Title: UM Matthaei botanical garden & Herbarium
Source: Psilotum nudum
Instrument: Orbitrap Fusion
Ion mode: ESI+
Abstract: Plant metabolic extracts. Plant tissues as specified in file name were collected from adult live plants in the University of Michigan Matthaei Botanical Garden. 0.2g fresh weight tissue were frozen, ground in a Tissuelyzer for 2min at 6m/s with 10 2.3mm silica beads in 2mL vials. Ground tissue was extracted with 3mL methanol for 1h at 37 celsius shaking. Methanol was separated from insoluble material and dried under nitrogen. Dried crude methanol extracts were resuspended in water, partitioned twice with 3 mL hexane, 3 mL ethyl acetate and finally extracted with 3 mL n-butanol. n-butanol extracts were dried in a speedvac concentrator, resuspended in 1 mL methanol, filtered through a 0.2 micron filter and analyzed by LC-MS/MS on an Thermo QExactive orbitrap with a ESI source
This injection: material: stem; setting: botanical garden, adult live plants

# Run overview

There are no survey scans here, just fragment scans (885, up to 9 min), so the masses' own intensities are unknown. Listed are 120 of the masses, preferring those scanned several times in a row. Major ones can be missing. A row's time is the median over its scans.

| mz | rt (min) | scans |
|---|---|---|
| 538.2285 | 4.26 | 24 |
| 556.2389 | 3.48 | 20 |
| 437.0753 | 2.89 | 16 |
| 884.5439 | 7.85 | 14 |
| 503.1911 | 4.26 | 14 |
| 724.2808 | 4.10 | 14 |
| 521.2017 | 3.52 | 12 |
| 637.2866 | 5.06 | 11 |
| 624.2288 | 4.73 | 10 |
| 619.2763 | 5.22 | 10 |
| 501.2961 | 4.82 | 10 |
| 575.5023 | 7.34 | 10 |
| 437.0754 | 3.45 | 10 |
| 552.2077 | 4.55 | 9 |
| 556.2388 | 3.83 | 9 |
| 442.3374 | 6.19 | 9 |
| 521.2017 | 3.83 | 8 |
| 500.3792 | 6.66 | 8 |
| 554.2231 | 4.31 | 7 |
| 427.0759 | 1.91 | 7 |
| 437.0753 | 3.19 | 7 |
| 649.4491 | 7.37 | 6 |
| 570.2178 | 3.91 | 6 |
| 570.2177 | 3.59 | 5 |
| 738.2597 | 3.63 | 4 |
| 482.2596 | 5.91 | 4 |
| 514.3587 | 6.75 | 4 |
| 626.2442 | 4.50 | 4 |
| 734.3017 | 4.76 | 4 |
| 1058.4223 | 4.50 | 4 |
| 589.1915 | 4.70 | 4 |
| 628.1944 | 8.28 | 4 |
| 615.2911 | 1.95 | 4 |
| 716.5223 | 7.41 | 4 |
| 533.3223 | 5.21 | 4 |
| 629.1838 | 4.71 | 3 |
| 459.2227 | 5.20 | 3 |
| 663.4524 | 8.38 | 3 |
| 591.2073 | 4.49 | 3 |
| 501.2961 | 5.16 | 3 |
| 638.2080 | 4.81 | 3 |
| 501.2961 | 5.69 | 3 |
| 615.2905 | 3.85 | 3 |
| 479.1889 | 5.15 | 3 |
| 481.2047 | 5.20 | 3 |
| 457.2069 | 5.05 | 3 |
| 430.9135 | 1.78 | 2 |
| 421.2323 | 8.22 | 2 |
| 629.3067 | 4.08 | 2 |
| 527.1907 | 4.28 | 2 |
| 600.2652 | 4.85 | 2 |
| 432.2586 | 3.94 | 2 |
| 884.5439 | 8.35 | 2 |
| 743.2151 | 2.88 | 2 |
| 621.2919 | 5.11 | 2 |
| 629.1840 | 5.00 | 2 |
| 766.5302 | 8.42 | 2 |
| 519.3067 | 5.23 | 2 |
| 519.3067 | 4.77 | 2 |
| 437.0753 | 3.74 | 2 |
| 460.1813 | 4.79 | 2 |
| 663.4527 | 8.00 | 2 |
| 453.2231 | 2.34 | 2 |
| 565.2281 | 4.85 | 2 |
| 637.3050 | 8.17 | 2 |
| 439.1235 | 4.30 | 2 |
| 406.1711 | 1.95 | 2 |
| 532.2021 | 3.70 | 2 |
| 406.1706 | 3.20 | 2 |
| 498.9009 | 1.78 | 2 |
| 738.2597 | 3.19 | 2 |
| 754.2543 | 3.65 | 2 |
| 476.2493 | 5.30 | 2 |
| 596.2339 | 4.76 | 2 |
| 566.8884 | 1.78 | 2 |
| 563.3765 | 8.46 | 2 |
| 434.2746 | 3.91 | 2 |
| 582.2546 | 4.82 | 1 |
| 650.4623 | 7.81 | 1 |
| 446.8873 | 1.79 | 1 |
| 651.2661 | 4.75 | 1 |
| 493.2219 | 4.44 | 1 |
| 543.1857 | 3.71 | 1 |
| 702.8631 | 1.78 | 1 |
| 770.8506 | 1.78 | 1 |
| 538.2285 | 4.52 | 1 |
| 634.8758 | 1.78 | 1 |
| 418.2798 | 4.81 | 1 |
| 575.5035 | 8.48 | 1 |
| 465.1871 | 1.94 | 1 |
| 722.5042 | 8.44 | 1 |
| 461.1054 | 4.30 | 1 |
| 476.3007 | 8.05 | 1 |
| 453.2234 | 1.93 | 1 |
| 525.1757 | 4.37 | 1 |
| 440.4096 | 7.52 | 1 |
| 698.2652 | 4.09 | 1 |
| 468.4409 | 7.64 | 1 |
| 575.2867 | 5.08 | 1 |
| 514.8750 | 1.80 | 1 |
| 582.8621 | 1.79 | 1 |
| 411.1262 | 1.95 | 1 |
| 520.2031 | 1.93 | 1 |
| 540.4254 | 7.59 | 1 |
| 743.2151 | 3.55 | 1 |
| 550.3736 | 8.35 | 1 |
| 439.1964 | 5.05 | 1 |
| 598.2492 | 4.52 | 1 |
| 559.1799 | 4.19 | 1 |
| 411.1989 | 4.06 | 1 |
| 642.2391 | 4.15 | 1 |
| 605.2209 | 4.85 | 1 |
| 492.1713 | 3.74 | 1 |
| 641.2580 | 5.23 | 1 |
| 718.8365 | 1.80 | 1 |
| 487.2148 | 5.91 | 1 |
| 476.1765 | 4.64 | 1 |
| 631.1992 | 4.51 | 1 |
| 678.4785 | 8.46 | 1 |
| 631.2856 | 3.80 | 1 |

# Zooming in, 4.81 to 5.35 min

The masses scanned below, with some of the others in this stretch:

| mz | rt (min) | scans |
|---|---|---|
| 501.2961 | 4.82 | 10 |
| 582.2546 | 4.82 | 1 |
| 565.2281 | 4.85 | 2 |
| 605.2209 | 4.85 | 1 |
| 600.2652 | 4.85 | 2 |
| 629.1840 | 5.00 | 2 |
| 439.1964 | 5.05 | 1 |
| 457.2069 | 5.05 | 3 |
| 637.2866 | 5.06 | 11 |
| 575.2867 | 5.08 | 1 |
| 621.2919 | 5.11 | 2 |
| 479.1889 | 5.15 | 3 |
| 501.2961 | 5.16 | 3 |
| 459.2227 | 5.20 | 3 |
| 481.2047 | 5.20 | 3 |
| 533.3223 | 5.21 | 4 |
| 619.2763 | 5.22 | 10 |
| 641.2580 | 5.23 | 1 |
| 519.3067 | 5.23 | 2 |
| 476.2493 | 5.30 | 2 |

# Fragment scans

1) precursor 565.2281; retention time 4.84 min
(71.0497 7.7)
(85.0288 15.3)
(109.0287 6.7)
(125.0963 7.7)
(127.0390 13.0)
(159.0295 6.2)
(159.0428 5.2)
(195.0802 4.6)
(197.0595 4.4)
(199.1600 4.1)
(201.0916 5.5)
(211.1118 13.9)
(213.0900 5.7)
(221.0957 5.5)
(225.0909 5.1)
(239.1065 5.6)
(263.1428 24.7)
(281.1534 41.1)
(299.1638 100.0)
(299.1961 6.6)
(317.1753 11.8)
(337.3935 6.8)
Ion formula C28H37O12+; adduct and structure open. (p = 0.96).
Peaks:
317.1753: C19H25O4+
299.1638: C19H23O3+
281.1534: C19H21O2+
263.1428: C19H19O+
239.1065: C16H15O2+
225.0909: C15H13O2+
221.0957: C16H13O+
211.1118: C15H15O+
201.0916: C13H13O2+
197.0595: C13H9O2+
195.0802: C14H11O+
159.0295: C6H7O5+
127.0390: C6H7O3+
125.0963: C8H13O+
109.0287: C6H5O2+
85.0288: C4H5O2+
71.0497: C4H7O+

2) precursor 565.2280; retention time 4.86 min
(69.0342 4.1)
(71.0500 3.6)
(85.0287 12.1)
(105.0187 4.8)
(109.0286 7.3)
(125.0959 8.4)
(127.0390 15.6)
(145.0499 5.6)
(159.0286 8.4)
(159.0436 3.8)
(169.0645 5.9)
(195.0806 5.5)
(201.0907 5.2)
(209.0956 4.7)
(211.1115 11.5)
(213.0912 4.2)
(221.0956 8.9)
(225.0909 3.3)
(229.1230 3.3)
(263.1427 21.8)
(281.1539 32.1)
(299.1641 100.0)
Ion formula C28H37O12+; adduct and structure open. (p = 0.96).
Peaks:
299.1641: C19H23O3+
281.1539: C19H21O2+
263.1427: C19H19O+
221.0956: C16H13O+
213.0912: C14H13O2+
211.1115: C15H15O+
209.0956: C15H13O+
201.0907: C13H13O2+
195.0806: C14H11O+
169.0645: C12H9O+
159.0286: C6H7O5+
145.0499: C6H9O4+
127.0390: C6H7O3+
125.0959: C8H13O+
109.0286: C6H5O2+
105.0187: C3H5O4+
85.0287: C4H5O2+
69.0342: C4H5O+

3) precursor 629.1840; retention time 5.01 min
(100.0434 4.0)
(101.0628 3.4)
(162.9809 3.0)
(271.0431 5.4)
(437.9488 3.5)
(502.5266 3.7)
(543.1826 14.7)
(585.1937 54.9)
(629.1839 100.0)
C29H34NaO14+; most likely C29H34O14 as [M+Na]+. No structure assigned. (p = 0.91).
Peaks:
629.1839: precursor
585.1937: C28H34NaO12+ (loss of CO2)
543.1826: C26H32NaO11+ (loss of C3H2O3)
271.0431: C9H12NaO8+

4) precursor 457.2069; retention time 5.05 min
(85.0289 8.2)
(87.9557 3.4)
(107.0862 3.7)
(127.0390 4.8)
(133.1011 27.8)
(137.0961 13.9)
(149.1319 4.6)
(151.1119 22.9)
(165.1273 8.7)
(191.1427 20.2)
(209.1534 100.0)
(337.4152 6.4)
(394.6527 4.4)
C22H33O10+; most likely C22H32O10 as [M+H]+. No structure assigned. (p = 0.91).
Structure candidates for C22H32O10 [M+H]+, most likely first:
CC1=CC(=O)CC(C)(C)C1C=CC(C)OC1OC(COC(=O)CC(=O)O)C(O)C(O)C1O (in silico) 19%
not listed 81%
Peaks:
209.1534: C13H21O2+
191.1427: C13H19O+
165.1273: C11H17O+
151.1119: C10H15O+
149.1319: C11H17+
137.0961: C9H13O+
133.1011: C10H13+
127.0390: C6H7O3+
85.0289: C4H5O2+

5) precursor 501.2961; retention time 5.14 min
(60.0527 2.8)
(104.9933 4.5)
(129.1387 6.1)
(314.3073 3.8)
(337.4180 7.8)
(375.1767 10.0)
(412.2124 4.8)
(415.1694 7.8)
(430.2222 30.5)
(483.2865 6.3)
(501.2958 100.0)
Neutral losses: H2O to 483.2865. Small ions: 129.1387 C7H17N2+.

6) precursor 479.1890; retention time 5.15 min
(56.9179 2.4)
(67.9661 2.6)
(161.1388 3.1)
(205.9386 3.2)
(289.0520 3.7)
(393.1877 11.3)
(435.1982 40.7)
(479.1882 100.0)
C22H32NaO10+; most likely C22H32O10 as [M+Na]+. No structure assigned. (p = 0.93).
Structure candidates for C22H32O10 [M+Na]+, most likely first:
CC1=CC(=O)CC(C)(C)C1C=CC(C)OC1OC(COC(=O)CC(=O)O)C(O)C(O)C1O (in silico) 16%
not listed 84%
Peaks:
479.1882: precursor
435.1982: C21H32NaO8+ (loss of CO2)
393.1877: C19H30NaO7+ (loss of C3H2O3)
289.0520: C9H14NaO9+

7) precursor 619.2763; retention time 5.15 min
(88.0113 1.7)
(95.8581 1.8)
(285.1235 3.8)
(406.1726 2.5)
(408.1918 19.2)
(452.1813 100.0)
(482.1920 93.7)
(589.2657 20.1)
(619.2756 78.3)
C33H39N4O8+; most likely C33H38N4O8 as [M+H]+. No structure assigned. (p = 0.75).
Peaks:
619.2756: precursor
589.2657: C32H37N4O7+ (loss of CH2O)
482.1920: C25H28N3O7+
452.1813: C24H26N3O6+
408.1918: C23H26N3O4+

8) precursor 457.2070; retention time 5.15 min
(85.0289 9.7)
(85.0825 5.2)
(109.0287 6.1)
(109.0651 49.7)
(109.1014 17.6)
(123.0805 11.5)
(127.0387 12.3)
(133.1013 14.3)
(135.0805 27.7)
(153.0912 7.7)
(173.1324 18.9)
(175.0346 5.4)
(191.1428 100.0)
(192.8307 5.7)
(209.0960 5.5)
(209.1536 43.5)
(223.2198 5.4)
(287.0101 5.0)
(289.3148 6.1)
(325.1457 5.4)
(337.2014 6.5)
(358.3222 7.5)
C22H33O10+; most likely C22H32O10 as [M+H]+. No structure assigned. (p = 0.87).
Structure candidates for C22H32O10 [M+H]+, most likely first:
CC1=CC(=O)CC(C)(C)C1C=CC(C)OC1OC(COC(=O)CC(=O)O)C(O)C(O)C1O (in silico) 8%
CC(=O)C=CC1=C(C)CC(OC2OC(COC(=O)CC(=O)O)C(O)C(O)C2O)CC1(C)C (in silico) 4%
not listed 88%
Peaks:
337.2014: C19H29O5+
209.1536: C13H21O2+
209.0960: C15H13O+
191.1428: C13H19O+
173.1324: C13H17+
153.0912: C9H13O2+
135.0805: C9H11O+
133.1013: C10H13+
127.0387: C6H7O3+
123.0805: C8H11O+
109.1014: C8H13+
109.0651: C7H9O+
109.0287: C6H5O2+
85.0289: C4H5O2+

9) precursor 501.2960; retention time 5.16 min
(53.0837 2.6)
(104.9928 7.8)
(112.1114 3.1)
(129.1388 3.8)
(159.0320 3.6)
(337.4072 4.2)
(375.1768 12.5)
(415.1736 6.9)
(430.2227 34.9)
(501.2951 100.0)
Small ions: 129.1388 C7H17N2+, 112.1114 C7H14N+.

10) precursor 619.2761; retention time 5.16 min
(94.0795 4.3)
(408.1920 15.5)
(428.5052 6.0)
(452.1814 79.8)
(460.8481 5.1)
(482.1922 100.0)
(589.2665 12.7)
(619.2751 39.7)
C33H39N4O8+; most likely C33H38N4O8 as [M+H]+. No structure assigned. (p = 0.75).
Peaks:
619.2751: precursor
589.2665: C32H37N4O7+ (loss of CH2O)
482.1922: C25H28N3O7+
452.1814: C24H26N3O6+
408.1920: C23H26N3O4+

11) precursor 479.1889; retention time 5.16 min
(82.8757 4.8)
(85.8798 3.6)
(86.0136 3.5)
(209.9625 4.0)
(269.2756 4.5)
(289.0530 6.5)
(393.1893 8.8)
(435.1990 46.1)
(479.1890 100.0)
C22H32NaO10+; most likely C22H32O10 as [M+Na]+. No structure assigned. (p = 0.91).
Structure candidates for C22H32O10 [M+Na]+, most likely first:
CC1=CC(=O)CC(C)(C)C1C=CC(C)OC1OC(COC(=O)CC(=O)O)C(O)C(O)C1O (in silico) 16%
not listed 84%
Peaks:
479.1890: precursor
435.1990: C21H32NaO8+ (loss of CO2)
393.1893: C19H30NaO7+ (loss of C3H2O3)
289.0530: C9H14NaO9+

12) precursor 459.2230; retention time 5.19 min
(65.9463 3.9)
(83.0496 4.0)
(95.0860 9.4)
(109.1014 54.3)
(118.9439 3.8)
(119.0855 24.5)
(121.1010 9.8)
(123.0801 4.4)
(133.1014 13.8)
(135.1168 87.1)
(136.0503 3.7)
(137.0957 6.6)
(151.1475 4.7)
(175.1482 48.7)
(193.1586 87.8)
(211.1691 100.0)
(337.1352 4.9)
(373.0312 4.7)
Tentatively CC1=CC(=O)CC(C)(C)C1CCC(C)OC1OC(COC(=O)CC(=O)O)C(O)C(O)C1O or a related isomer (C22H34O10, [M+H]+). (p = 0.69).
Peaks:
211.1691: C13H23O2+
193.1586: C13H21O+
175.1482: C13H19+
151.1475: C11H19+
137.0957: C9H13O+
135.1168: C10H15+
133.1014: C10H13+
123.0801: C8H11O+
121.1010: C9H13+
119.0855: C9H11+
109.1014: C8H13+
95.0860: C7H11+
83.0496: C5H7O+

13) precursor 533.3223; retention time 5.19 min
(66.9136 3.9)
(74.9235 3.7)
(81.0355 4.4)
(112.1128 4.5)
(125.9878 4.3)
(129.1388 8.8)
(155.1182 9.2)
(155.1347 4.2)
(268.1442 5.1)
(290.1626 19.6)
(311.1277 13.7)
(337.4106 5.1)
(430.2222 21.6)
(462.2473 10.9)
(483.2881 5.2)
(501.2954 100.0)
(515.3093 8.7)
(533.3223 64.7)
Ion formula probably C32H46NaO5+. This ion alone may not settle the call. (p = 0.82).
Peaks:
533.3223: precursor
501.2954: C31H42NaO4+ (loss of CH4O)
311.1277: C19H19O4+

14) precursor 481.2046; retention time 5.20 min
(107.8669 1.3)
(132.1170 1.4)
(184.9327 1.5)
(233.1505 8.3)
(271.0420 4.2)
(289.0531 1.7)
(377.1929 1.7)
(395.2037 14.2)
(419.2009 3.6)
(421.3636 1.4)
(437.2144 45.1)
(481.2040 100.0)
Comes out with scan 12, and together they fit one molecule, C22H34O10, as [M+H]+ there and [M+Na]+ here. So this ion is probably C22H34NaO10+.
Structure candidates for C22H34O10 [M+Na]+, most likely first:
CC1=CC(=O)CC(C)(C)C1CCC(C)OC1OC(COC(=O)CC(=O)O)C(O)C(O)C1O 35%
not listed 65%
Peaks:
481.2040: precursor
437.2144: C21H34NaO8+ (loss of CO2)
395.2037: C19H32NaO7+ (loss of C3H2O3)
271.0420: C9H12NaO8+
233.1505: C13H22NaO2+

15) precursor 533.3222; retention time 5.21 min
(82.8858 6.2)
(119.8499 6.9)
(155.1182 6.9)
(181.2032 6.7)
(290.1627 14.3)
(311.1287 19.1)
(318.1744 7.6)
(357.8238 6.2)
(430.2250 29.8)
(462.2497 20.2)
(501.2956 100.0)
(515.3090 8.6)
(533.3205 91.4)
Neutral losses: CH4O to 501.2956. Small ions: 155.1182 C8H15N2O+.

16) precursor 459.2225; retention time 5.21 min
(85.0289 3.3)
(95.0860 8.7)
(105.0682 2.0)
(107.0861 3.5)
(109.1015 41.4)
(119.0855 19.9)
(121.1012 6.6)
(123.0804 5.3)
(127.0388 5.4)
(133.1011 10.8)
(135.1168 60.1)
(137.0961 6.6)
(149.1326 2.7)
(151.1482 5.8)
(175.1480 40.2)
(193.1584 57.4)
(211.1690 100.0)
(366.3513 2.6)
Tentatively CC1=CC(=O)CC(C)(C)C1CCC(C)OC1OC(COC(=O)CC(=O)O)C(O)C(O)C1O or a related isomer (C22H34O10, [M+H]+). (p = 0.70). Class: Fatty Acyls.
Peaks:
211.1690: C13H23O2+
193.1584: C13H21O+
175.1480: C13H19+
151.1482: C11H19+
137.0961: C9H13O+
135.1168: C10H15+
133.1011: C10H13+
127.0388: C6H7O3+
123.0804: C8H11O+
121.1012: C9H13+
119.0855: C9H11+
109.1015: C8H13+
95.0860: C7H11+

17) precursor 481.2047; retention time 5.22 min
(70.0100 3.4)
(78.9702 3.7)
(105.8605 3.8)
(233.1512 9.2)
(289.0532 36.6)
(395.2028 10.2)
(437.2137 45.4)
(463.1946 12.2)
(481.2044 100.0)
Appears at about the same time as scan 12, and together they fit one molecule, C22H34O10, as [M+H]+ there and [M+Na]+ here. So this ion is probably C22H34NaO10+.
Structure candidates for C22H34O10 [M+Na]+, most likely first:
CC1=CC(O)CC(C)(C)C1C=CC(C)OC1OC(COC(=O)CC(=O)O)C(O)C(O)C1O (in silico) 10%
CC1=C(C=CC(C)O)C(C)(C)CC(OC2OC(COC(=O)CC(=O)O)C(O)C(O)C2O)C1 (in silico) 4%
not listed 86%
Peaks:
481.2044: precursor
463.1946: C22H32NaO9+ (loss of H2O)
437.2137: C21H34NaO8+ (loss of CO2)
395.2028: C19H32NaO7+ (loss of C3H2O3)
289.0532: C9H14NaO9+
233.1512: C13H22NaO2+

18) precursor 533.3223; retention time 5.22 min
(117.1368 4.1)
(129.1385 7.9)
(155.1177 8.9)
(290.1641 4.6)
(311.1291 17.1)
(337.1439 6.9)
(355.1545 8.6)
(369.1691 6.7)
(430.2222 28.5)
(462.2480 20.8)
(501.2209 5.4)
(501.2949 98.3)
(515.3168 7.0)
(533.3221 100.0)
Ion formula probably C32H46NaO5+. This ion alone may not settle the call.

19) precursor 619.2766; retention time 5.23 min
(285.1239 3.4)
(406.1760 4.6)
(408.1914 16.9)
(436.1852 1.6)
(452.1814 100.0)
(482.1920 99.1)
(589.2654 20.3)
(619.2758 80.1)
C33H39N4O8+; most likely C33H38N4O8 as [M+H]+. No structure assigned. (p = 0.75).
Peaks:
619.2758: precursor
589.2654: C32H37N4O7+ (loss of CH2O)
482.1920: C25H28N3O7+
452.1814: C24H26N3O6+
408.1914: C23H26N3O4+
406.1760: C23H24N3O4+

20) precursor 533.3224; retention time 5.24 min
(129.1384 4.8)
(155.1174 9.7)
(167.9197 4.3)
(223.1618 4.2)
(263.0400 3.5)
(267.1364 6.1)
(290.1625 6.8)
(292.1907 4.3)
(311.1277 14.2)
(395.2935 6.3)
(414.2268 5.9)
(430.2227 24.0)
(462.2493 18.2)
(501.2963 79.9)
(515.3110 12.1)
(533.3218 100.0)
Ion formula probably C32H46NaO5+. This ion alone may not settle the call. (p = 0.83).
Peaks:
533.3218: precursor
515.3110: C32H44NaO4+ (loss of H2O)
501.2963: C31H42NaO4+ (loss of CH4O)
311.1277: C19H19O4+
267.1364: C16H20NaO2+

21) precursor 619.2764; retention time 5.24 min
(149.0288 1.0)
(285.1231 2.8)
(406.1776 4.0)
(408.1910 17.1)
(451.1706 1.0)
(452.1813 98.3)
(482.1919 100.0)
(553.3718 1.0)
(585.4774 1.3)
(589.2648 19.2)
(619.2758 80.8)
C33H39N4O8+; most likely C33H38N4O8 as [M+H]+. No structure assigned. (p = 0.75).
Peaks:
619.2758: precursor
589.2648: C32H37N4O7+ (loss of CH2O)
482.1919: C25H28N3O7+
452.1813: C24H26N3O6+
408.1910: C23H26N3O4+

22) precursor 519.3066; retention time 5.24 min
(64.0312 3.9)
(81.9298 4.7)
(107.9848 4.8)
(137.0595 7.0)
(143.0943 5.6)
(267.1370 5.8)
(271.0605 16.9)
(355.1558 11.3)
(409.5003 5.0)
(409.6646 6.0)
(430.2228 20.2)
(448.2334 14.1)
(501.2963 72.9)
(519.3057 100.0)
Formula C28H42N2O7 ([M+H]+), rings plus double bonds: 9. No structure assigned.
Peaks:
519.3057: precursor
501.2963: C28H41N2O6+ (loss of H2O)
448.2334: C24H34NO7+ (loss of C4H9N)
430.2228: C24H32NO6+ (loss of C4H11NO)
271.0605: C15H11O5+
267.1370: C18H19O2+
137.0595: C8H9O2+

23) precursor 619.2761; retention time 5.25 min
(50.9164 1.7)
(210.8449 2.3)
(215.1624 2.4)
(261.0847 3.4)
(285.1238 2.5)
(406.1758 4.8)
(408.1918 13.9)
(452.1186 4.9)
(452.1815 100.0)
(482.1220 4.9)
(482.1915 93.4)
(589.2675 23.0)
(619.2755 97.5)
C33H39N4O8+; most likely C33H38N4O8 as [M+H]+. No structure assigned. (p = 0.75).
Peaks:
619.2755: precursor
589.2675: C32H37N4O7+ (loss of CH2O)
482.1915: C25H28N3O7+
452.1815: C24H26N3O6+
408.1918: C23H26N3O4+
406.1758: C23H24N3O4+

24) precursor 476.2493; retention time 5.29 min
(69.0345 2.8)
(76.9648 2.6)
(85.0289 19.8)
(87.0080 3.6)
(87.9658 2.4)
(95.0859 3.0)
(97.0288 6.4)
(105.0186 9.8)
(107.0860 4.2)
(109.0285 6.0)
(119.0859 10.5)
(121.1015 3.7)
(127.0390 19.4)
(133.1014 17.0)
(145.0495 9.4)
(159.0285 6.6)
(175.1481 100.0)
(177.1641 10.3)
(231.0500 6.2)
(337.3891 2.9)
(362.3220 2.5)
C22H38NO10+; most likely C22H34O10 as [M+NH4]+. No structure assigned. (p = 0.95).
Peaks:
231.0500: C9H11O7+
177.1641: C13H21+
175.1481: C13H19+
159.0285: C6H7O5+
145.0495: C6H9O4+
133.1014: C10H13+
127.0390: C6H7O3+
119.0859: C9H11+
109.0285: C6H5O2+
107.0860: C8H11+
105.0186: C3H5O4+
97.0288: C5H5O2+
85.0289: C4H5O2+

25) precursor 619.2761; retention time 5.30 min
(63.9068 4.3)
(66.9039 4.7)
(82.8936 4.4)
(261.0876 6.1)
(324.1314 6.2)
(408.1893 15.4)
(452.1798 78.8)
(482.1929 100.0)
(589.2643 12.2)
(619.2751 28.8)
C33H39N4O8+; most likely C33H38N4O8 as [M+H]+. No structure assigned. (p = 0.75).
Peaks:
619.2751: precursor
589.2643: C32H37N4O7+ (loss of CH2O)
482.1929: C25H28N3O7+
452.1798: C24H26N3O6+
261.0876: C13H13N2O4+

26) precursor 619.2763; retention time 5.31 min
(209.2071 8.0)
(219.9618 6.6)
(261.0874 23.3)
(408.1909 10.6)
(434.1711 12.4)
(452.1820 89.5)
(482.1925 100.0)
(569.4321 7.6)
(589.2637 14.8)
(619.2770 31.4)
C33H39N4O8+; most likely C33H38N4O8 as [M+H]+. No structure assigned. (p = 0.73).
Peaks:
619.2770: precursor
589.2637: C32H37N4O7+ (loss of CH2O)
482.1925: C25H28N3O7+
452.1820: C24H26N3O6+
434.1711: C24H24N3O5+
408.1909: C23H26N3O4+
261.0874: C13H13N2O4+

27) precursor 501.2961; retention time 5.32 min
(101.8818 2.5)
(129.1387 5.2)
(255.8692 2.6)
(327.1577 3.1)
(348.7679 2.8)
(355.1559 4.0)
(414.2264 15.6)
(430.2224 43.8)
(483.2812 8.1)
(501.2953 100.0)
Ion formula probably C24H47NaO7P+. This ion alone may not settle the call.

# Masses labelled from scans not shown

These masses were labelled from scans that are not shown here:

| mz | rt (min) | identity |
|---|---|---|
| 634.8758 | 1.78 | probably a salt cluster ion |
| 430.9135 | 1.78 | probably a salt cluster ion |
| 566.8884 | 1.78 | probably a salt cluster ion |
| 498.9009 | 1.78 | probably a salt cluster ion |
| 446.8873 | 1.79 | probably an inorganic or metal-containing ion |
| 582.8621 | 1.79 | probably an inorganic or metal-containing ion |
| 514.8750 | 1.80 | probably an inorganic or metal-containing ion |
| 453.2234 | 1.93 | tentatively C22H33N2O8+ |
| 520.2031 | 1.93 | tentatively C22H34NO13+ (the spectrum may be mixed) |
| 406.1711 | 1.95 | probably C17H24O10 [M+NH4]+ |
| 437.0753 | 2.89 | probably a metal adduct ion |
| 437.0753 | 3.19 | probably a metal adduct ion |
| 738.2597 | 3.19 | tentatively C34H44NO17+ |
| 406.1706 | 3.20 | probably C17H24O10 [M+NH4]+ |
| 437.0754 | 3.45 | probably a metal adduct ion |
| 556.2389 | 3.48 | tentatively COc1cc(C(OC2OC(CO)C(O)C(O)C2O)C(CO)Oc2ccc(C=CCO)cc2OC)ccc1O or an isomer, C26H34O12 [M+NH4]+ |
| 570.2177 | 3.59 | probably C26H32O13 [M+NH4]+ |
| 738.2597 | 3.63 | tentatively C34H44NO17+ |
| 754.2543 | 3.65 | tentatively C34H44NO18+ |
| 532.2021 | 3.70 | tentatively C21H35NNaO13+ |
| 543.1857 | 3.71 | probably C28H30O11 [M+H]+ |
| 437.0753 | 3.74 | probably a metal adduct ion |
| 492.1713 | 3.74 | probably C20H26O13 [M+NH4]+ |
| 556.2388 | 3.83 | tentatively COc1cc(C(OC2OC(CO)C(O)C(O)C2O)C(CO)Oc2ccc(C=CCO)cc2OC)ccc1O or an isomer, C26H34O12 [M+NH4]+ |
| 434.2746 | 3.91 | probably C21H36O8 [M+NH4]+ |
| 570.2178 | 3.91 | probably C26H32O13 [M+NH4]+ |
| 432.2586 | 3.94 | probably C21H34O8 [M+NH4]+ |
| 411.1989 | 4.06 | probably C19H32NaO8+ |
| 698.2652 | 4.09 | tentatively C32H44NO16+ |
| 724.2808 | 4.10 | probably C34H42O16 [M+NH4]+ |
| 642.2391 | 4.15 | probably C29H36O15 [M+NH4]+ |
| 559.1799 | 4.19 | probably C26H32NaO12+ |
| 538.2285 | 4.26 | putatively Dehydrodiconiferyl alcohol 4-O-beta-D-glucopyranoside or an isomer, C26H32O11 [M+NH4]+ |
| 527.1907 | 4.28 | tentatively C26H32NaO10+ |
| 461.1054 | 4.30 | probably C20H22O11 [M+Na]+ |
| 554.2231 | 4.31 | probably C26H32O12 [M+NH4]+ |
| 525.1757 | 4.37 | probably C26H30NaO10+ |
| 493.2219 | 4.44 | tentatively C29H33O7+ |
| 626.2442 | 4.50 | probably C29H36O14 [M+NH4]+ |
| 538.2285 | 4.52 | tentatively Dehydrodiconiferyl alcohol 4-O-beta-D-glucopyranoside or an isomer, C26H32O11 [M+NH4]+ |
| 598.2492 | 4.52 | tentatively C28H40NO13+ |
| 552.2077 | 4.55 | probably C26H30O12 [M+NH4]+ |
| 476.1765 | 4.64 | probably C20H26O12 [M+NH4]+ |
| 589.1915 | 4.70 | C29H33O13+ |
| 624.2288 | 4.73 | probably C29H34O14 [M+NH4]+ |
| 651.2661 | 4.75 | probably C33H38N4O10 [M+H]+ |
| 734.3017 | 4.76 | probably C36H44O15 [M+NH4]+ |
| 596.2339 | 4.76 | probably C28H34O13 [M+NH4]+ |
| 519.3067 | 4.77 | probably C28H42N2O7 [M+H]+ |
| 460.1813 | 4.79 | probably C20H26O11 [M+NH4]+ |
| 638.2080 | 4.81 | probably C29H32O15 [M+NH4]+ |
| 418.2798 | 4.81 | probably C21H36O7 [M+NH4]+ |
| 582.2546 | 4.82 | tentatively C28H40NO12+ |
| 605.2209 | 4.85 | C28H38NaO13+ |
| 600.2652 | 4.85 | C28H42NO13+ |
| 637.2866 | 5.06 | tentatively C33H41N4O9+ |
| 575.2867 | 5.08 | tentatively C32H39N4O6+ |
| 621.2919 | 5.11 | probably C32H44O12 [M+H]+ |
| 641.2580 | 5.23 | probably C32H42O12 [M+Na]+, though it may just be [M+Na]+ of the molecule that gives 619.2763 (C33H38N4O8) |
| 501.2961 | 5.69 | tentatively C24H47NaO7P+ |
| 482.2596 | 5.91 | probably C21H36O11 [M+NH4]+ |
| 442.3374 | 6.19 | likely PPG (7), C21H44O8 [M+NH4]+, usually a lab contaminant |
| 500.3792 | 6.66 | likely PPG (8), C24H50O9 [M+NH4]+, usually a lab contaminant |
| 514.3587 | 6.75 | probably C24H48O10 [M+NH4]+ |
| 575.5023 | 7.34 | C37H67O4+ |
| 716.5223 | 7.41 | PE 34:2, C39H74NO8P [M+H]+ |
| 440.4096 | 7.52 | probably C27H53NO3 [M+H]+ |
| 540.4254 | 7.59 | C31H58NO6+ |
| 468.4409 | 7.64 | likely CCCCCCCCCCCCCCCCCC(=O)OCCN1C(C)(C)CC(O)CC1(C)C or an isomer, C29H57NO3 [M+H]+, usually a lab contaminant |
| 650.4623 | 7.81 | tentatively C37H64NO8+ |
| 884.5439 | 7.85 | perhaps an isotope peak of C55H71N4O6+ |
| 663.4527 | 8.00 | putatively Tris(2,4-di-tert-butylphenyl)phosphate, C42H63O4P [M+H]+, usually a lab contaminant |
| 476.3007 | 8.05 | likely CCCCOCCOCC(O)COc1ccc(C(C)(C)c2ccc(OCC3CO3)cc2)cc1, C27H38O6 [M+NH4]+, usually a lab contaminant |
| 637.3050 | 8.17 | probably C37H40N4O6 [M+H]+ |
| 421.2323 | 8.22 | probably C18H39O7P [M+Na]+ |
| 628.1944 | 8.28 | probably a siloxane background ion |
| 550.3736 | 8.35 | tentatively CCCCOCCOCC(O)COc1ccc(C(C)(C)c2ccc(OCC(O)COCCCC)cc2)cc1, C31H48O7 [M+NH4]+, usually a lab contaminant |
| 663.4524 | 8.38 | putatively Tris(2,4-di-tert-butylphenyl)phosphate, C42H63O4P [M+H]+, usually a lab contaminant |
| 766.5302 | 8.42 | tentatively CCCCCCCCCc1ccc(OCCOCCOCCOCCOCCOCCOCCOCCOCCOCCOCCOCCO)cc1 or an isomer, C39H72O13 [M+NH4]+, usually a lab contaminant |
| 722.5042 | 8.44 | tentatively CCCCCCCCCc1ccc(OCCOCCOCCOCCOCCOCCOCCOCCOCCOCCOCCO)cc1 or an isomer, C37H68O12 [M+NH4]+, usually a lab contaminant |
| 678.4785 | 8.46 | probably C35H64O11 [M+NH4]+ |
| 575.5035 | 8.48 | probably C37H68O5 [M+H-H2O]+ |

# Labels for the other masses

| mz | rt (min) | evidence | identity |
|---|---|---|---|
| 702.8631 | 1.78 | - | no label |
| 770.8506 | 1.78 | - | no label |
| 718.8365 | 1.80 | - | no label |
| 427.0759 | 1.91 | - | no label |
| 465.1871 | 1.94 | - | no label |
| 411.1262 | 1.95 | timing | probably [M+Na]+ of the molecule that gives 406.1711 (C17H24O10) |
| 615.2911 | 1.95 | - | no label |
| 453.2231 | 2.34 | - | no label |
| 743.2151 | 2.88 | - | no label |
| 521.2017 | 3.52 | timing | probably [M+H-H2O]+ of the molecule that gives 556.2389 (C26H34O12) |
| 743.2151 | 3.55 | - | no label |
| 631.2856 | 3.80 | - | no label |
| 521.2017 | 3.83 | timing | probably [M+H-H2O]+ of the molecule that gives 556.2388 (C26H34O12) |
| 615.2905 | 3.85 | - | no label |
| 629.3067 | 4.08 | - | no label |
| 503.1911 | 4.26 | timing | probably [M+H-H2O]+ of the molecule that gives 538.2285 (C26H32O11) |
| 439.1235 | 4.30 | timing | probably [M+H]+ of the molecule that gives 461.1054 (C20H22O11) |
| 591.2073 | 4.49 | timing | probably [M+H-H2O]+ of the molecule that gives 626.2442 (C29H36O14) |
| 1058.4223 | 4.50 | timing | probably [2M+NH4]+ of the molecule that gives 538.2285 (C26H32O11) |
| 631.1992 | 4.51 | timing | probably [M+Na]+ of the molecule that gives 626.2442 (C29H36O14) |
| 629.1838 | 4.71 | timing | probably [M+Na]+ of the molecule that gives 624.2288 (C29H34O14) |
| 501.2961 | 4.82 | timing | probably [M+H-H2O]+ of the molecule that gives 519.3067 (C28H42N2O7) |
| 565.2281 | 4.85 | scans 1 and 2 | C28H37O12+ |
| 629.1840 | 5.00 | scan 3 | probably C29H34O14 [M+Na]+ |
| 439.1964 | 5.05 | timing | probably [M+H-H2O]+ of the molecule that gives 457.2069 (C22H32O10) |
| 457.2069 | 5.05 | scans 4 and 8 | probably C22H32O10 [M+H]+ |
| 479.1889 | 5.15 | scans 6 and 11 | probably C22H32O10 [M+Na]+ |
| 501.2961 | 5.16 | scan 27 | tentatively C24H47NaO7P+ |
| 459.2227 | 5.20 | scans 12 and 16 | tentatively CC1=CC(=O)CC(C)(C)C1CCC(C)OC1OC(COC(=O)CC(=O)O)C(O)C(O)C1O or an isomer, C22H34O10 [M+H]+ |
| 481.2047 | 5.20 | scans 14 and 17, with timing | probably [M+Na]+ of the molecule that gives 459.2227 (C22H34O10) |
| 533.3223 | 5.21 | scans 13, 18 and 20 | tentatively C32H46NaO5+ |
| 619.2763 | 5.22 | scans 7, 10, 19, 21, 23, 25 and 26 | probably C33H38N4O8 [M+H]+ |
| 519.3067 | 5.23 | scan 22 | probably C28H42N2O7 [M+H]+ |
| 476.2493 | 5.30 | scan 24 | probably C22H34O10 [M+NH4]+ |
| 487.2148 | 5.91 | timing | probably [M+Na]+ of the molecule that gives 482.2596 (C21H36O11) |
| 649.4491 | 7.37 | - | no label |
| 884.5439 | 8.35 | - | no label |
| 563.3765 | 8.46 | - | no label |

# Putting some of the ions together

- At 1.95 min, 2 masses probably come from one molecule, C17H24O10: 406.1711 [M+NH4]+ and 411.1262 [M+Na]+.
- At 3.48 min, 2 masses probably come from one molecule, tentatively COc1cc(C(OC2OC(CO)C(O)C(O)C2O)C(CO)Oc2ccc(C=CCO)cc2OC)ccc1O or an isomer (C26H34O12): 556.2389 [M+NH4]+ and 521.2017 [M+H-H2O]+.
- At 3.83 min, 2 masses probably come from one molecule, tentatively COc1cc(C(OC2OC(CO)C(O)C(O)C2O)C(CO)Oc2ccc(C=CCO)cc2OC)ccc1O or an isomer (C26H34O12): 556.2388 [M+NH4]+ and 521.2017 [M+H-H2O]+.
- At 4.26 min, 2 masses probably come from one molecule, putatively Dehydrodiconiferyl alcohol 4-O-beta-D-glucopyranoside or an isomer (C26H32O11): 538.2285 [M+NH4]+ and 503.1911 [M+H-H2O]+.
- At 4.30 min, 2 masses probably come from one molecule, C20H22O11: 461.1054 [M+Na]+ and 439.1235 [M+H]+.
- At 4.50 min, 3 masses probably come from one molecule, C29H36O14: 626.2442 [M+NH4]+, 631.1992 [M+Na]+ and 591.2073 [M+H-H2O]+.
- At 4.52 min, 2 masses probably come from one molecule, tentatively Dehydrodiconiferyl alcohol 4-O-beta-D-glucopyranoside or an isomer (C26H32O11): 538.2285 [M+NH4]+ and 1058.4223 [2M+NH4]+.
- At 4.73 min, 2 masses probably come from one molecule, C29H34O14: 624.2288 [M+NH4]+ and 629.1838 [M+Na]+.
- At 4.77 min, 2 masses probably come from one molecule, C28H42N2O7: 519.3067 [M+H]+ and 501.2961 [M+H-H2O]+.
- At 5.05 min, 2 masses probably come from one molecule, C22H32O10: 457.2069 [M+H]+ and 439.1964 [M+H-H2O]+.
- At 5.20 min, 2 masses probably come from one molecule, tentatively CC1=CC(=O)CC(C)(C)C1CCC(C)OC1OC(COC(=O)CC(=O)O)C(O)C(O)C1O or an isomer (C22H34O10): 459.2227 [M+H]+ and 481.2047 [M+Na]+.
- At 5.91 min, 2 masses probably come from one molecule, C21H36O11: 482.2596 [M+NH4]+ and 487.2148 [M+Na]+.